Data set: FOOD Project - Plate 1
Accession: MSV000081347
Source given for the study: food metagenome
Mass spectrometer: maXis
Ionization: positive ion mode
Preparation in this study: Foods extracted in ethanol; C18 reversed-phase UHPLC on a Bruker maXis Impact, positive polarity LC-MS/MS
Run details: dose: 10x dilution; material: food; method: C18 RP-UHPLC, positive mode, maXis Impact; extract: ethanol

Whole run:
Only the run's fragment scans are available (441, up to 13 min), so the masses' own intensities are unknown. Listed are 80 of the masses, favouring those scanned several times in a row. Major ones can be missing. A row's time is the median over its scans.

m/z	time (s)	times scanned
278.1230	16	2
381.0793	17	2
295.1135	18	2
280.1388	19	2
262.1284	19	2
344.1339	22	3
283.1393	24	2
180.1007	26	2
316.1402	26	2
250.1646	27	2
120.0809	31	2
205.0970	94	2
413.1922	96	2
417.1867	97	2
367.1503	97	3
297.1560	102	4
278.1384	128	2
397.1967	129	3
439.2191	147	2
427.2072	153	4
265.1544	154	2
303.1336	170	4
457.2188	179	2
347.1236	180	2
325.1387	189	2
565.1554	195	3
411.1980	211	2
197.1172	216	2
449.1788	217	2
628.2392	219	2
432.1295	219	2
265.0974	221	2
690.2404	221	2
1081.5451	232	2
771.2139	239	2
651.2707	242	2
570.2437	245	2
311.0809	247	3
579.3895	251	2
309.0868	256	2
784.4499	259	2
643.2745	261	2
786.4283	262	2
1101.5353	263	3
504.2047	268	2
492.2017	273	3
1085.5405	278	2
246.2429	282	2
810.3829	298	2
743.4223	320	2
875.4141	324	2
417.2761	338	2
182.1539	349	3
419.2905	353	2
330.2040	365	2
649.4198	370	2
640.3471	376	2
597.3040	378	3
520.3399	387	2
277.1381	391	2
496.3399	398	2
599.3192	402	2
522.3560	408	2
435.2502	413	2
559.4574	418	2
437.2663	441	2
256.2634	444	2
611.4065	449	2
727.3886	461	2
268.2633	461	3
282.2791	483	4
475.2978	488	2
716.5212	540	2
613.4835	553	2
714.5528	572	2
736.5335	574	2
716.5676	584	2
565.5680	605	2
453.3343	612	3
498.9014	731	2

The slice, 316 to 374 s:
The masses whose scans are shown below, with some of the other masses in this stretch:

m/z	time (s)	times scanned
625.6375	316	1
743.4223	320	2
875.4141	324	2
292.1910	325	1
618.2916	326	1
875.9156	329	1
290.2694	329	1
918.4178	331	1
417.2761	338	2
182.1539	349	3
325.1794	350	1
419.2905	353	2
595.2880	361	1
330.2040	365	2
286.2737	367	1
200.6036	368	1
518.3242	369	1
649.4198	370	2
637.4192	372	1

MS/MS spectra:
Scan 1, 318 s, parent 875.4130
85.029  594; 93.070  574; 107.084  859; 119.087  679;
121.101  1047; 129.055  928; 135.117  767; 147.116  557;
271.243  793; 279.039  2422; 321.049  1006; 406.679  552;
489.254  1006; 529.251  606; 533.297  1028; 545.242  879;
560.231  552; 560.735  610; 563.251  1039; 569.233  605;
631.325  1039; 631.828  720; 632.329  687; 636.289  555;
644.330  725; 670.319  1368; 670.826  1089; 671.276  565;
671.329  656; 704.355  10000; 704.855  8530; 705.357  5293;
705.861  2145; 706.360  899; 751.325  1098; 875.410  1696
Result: Fragments with one fitting formula: 135.117 C10H15+, 121.101 C9H13+, 93.070 C7H9+, 85.029 C4H5O2+.

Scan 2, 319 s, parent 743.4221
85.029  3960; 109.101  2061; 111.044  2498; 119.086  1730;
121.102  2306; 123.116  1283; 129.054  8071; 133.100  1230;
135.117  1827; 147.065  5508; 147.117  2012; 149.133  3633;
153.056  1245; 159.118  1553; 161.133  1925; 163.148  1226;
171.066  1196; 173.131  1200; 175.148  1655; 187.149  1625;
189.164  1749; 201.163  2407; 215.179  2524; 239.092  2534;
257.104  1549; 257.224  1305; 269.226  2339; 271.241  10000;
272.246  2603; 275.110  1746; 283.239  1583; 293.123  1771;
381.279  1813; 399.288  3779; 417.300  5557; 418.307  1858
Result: Likely formula C38H62O14 ([M+H]+, ion C38H63O14+).
Peak formulas, by exact mass:
  417.300: C26H41O4+
  381.279: C26H37O2+
  293.123: C12H21O8+
  269.226: C20H29+
  239.092: C12H15O5+
  215.179: C16H23+
  201.163: C15H21+
  189.164: C14H21+
  187.149: C14H19+
  175.148: C13H19+
  171.066: C8H11O4+
  163.148: C12H19+
  161.133: C12H17+
  159.118: C12H15+
  153.056: C8H9O3+
  149.133: C11H17+
  147.117: C11H15+
  147.065: C6H11O4+
  135.117: C10H15+
  129.054: C6H9O3+
  123.116: C9H15+
  121.102: C9H13+
  119.086: C9H11+
  111.044: C6H7O2+
  109.101: C8H13+
  85.029: C4H5O2+

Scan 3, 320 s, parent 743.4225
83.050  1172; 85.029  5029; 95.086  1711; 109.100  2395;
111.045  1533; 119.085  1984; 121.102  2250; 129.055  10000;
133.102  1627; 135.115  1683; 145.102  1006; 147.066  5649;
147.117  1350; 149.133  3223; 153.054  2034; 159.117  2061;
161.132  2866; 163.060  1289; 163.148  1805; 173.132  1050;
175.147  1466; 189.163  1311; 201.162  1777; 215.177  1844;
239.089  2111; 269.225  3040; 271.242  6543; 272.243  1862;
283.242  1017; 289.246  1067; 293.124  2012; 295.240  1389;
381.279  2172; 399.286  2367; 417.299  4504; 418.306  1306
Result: Likely formula C38H62O14 ([M+H]+, ion C38H63O14+). Class: Prenol lipids.
Peak formulas, by exact mass:
  417.299: C26H41O4+
  381.279: C26H37O2+
  293.124: C12H21O8+
  283.242: C21H31+
  271.242: C20H31+
  173.132: C13H17+
  163.148: C12H19+
  163.060: C6H11O5+
  161.132: C12H17+
  159.117: C12H15+
  149.133: C11H17+
  147.117: C11H15+
  147.066: C6H11O4+
  145.102: C11H13+
  133.102: C10H13+
  129.055: C6H9O3+
  121.102: C9H13+
  119.085: C9H11+
  111.045: C6H7O2+
  95.086: C7H11+
  85.029: C4H5O2+

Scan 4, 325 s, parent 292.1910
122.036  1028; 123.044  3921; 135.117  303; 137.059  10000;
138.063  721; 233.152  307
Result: Composition C17H26NO3+; not identified further.
Peak formulas, by exact mass:
  137.059: C8H9O2+
  123.044: C7H7O2+
  122.036: C7H6O2+•

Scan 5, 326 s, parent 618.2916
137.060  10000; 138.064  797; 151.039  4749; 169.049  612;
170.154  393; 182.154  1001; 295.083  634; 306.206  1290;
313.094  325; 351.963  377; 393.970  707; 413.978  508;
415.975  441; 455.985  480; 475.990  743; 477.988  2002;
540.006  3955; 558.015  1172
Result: Likely formula C32H43NO11 ([M+H]+, ion C32H44NO11+).
Peak formulas, by exact mass:
  306.206: C18H28NO3+
  295.083: C14H15O7+
  182.154: C11H20NO+
  169.049: C8H9O4+
  151.039: C8H7O3+
  137.060: C8H9O2+
Candidates for C32H43NO11 [M+H]+, with the chance of each:
  COc1cc(C(=O)OCC2OC(Oc3ccc(CNC(=O)CCCCC=CC(C)C)cc3OC)C(O)C(O)C2O)ccc1O (in silico) (0.21)
  something else (0.79)

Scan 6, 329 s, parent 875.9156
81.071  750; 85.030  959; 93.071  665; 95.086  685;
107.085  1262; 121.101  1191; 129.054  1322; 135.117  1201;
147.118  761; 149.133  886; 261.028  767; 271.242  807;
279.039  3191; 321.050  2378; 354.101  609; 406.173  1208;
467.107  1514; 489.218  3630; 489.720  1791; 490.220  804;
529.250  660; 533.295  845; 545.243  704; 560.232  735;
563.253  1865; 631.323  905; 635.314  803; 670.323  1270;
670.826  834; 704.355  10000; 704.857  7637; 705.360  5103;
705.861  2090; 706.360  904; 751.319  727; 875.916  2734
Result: Fragments with one fitting formula: 149.133 C11H17+, 135.117 C10H15+, 121.101 C9H13+, 107.085 C8H11+, 95.086 C7H11+.

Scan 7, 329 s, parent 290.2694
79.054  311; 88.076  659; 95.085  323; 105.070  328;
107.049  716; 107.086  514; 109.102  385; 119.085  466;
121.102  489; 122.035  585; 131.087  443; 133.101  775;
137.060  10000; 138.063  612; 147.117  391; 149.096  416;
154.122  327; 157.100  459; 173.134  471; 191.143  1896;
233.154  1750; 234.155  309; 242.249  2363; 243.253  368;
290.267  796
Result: Best ion formula, uncertain: C16H36NO3+.

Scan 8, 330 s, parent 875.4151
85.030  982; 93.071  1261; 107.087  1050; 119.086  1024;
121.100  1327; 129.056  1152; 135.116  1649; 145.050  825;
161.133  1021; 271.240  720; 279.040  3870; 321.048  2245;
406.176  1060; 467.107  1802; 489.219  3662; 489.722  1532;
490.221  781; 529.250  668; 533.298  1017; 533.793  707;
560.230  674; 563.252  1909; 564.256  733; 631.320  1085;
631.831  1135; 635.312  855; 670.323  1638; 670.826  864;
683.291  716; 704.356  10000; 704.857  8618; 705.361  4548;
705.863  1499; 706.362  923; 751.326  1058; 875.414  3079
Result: Fragments with one fitting formula: 145.050 C6H9O4+, 135.116 C10H15+, 119.086 C9H11+.

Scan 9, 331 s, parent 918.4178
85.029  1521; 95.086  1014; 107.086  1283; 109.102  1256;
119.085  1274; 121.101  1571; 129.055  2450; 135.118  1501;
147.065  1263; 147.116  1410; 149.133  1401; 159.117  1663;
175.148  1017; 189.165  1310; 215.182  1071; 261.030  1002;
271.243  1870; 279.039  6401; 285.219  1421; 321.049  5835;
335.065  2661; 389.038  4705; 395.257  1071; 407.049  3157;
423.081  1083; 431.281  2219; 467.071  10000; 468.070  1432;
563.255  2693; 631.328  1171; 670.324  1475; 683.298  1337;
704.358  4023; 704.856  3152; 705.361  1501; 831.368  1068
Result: Fragments with one fitting formula: 159.117 C12H15+, 149.133 C11H17+, 129.055 C6H9O3+, 109.102 C8H13+, 95.086 C7H11+.

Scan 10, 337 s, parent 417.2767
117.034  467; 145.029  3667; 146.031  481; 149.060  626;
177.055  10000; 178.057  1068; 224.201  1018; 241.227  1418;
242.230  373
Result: Likely formula C24H36N2O4 ([M+H]+, ion C24H37N2O4+).
Peak formulas, by exact mass:
  224.201: C14H26NO+
  177.055: C10H9O3+
  149.060: C9H9O2+
  145.029: C9H5O2+
  117.034: C8H5O+
Candidates for C24H36N2O4 [M+H]+, with the chance of each:
  C=CCCCCCCCC(=O)NCCCCNC(=O)C=Cc1ccc(O)c(OC)c1 (in silico) (0.20)
  something else (0.80)

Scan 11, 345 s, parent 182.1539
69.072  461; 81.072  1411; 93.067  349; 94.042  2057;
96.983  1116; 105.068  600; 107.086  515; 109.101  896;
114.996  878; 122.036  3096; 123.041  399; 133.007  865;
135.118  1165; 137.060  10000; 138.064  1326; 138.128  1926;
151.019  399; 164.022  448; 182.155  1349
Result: Likely formula C11H19NO ([M+H]+, ion C11H20NO+). Much of the strong signal is not assigned to this ion.

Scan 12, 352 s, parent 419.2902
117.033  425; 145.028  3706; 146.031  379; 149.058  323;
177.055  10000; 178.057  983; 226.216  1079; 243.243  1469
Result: Likely formula C24H38N2O4 ([M+H]+, ion C24H39N2O4+).
Peak formulas, by exact mass:
  243.243: C14H31N2O+
  226.216: C14H28NO+
  177.055: C10H9O3+
  145.028: C9H5O2+
  117.033: C8H5O+

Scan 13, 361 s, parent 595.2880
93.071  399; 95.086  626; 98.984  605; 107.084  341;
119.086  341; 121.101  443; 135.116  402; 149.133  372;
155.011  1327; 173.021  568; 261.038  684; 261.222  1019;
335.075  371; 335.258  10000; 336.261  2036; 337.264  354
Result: Probably LPI 18:3, C27H47O12P, as [M+H]+.
Peak formulas, by exact mass:
  335.258: C21H35O3+
  261.222: C18H29O+
  261.038: C6H14O9P+
  173.021: C3H10O6P+
  155.011: C3H8O5P+
  135.116: C10H15+
  121.101: C9H13+
  98.984: H4O4P+
  95.086: C7H11+

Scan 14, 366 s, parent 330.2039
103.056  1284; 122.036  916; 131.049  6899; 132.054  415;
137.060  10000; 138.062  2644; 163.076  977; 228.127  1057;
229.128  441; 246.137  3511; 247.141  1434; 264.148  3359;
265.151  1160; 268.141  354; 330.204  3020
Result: [M+Na]+ of C18H29NO3; best candidate, uncertain: Dihydrocapsaicin, COc1cc(CNC(=O)CCCCCCC(C)C)ccc1O. A better scan would help confirm this.
Peak formulas, by exact mass:
  330.204: C18H29NNaO3+ precursor
  163.076: C10H11O2+
  137.060: C8H9O2+
  131.049: C9H7O+
Candidates for C18H29NO3 [M+Na]+, with the chance of each:
  Dihydrocapsaicin, COc1cc(CNC(=O)CCCCCCC(C)C)ccc1O (0.55)
  n-vanillyldecanamide, CCCCCCCCCC(=O)NCc1ccc(O)c(OC)c1 (0.10)
  N-[(4-hydroxy-3-methoxyphenyl)methyl]-7-methylnonanamide, CCC(C)CCCCCC(=O)NCc1ccc(O)c(OC)c1 (0.03)
  something else (0.32)

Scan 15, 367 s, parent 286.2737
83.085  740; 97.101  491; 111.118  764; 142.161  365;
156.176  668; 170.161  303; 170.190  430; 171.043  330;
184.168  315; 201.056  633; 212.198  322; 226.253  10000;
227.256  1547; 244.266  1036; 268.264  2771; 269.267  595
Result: Likely formula C17H35NO2 ([M+H]+, ion C17H36NO2+).
Peak formulas, by exact mass:
  268.264: C17H34NO+ (loss of H2O)
  226.253: C15H32N+ (loss of C2H4O2)
  170.190: C11H24N+
  156.176: C10H22N+
  111.118: C8H15+
  97.101: C7H13+
  83.085: C6H11+

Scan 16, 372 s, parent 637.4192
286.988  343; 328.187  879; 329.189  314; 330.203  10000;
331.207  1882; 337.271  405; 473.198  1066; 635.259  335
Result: Composition C36H58N2NaO6+; not identified further.
Peak formulas, by exact mass:
  330.203: C18H29NNaO3+

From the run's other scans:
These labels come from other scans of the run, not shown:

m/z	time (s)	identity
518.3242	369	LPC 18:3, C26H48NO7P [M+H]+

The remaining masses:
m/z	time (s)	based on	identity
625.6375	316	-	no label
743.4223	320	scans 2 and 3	probably C38H62O14 [M+H]+
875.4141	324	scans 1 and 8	no label
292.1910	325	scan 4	C17H26NO3+
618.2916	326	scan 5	probably C32H43NO11 [M+H]+
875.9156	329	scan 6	no label
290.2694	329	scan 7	tentatively C16H36NO3+
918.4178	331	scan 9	no label
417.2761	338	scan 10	probably C24H36N2O4 [M+H]+
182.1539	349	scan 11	probably C11H19NO [M+H]+ (the spectrum may be mixed)
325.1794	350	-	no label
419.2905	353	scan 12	probably C24H38N2O4 [M+H]+
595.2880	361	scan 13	likely LPI 18:3, C27H47O12P [M+H]+
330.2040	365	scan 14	tentatively Dihydrocapsaicin, C18H29NO3 [M+Na]+
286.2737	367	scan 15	probably C17H35NO2 [M+H]+
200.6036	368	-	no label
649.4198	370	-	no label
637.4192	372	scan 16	C36H58N2NaO6+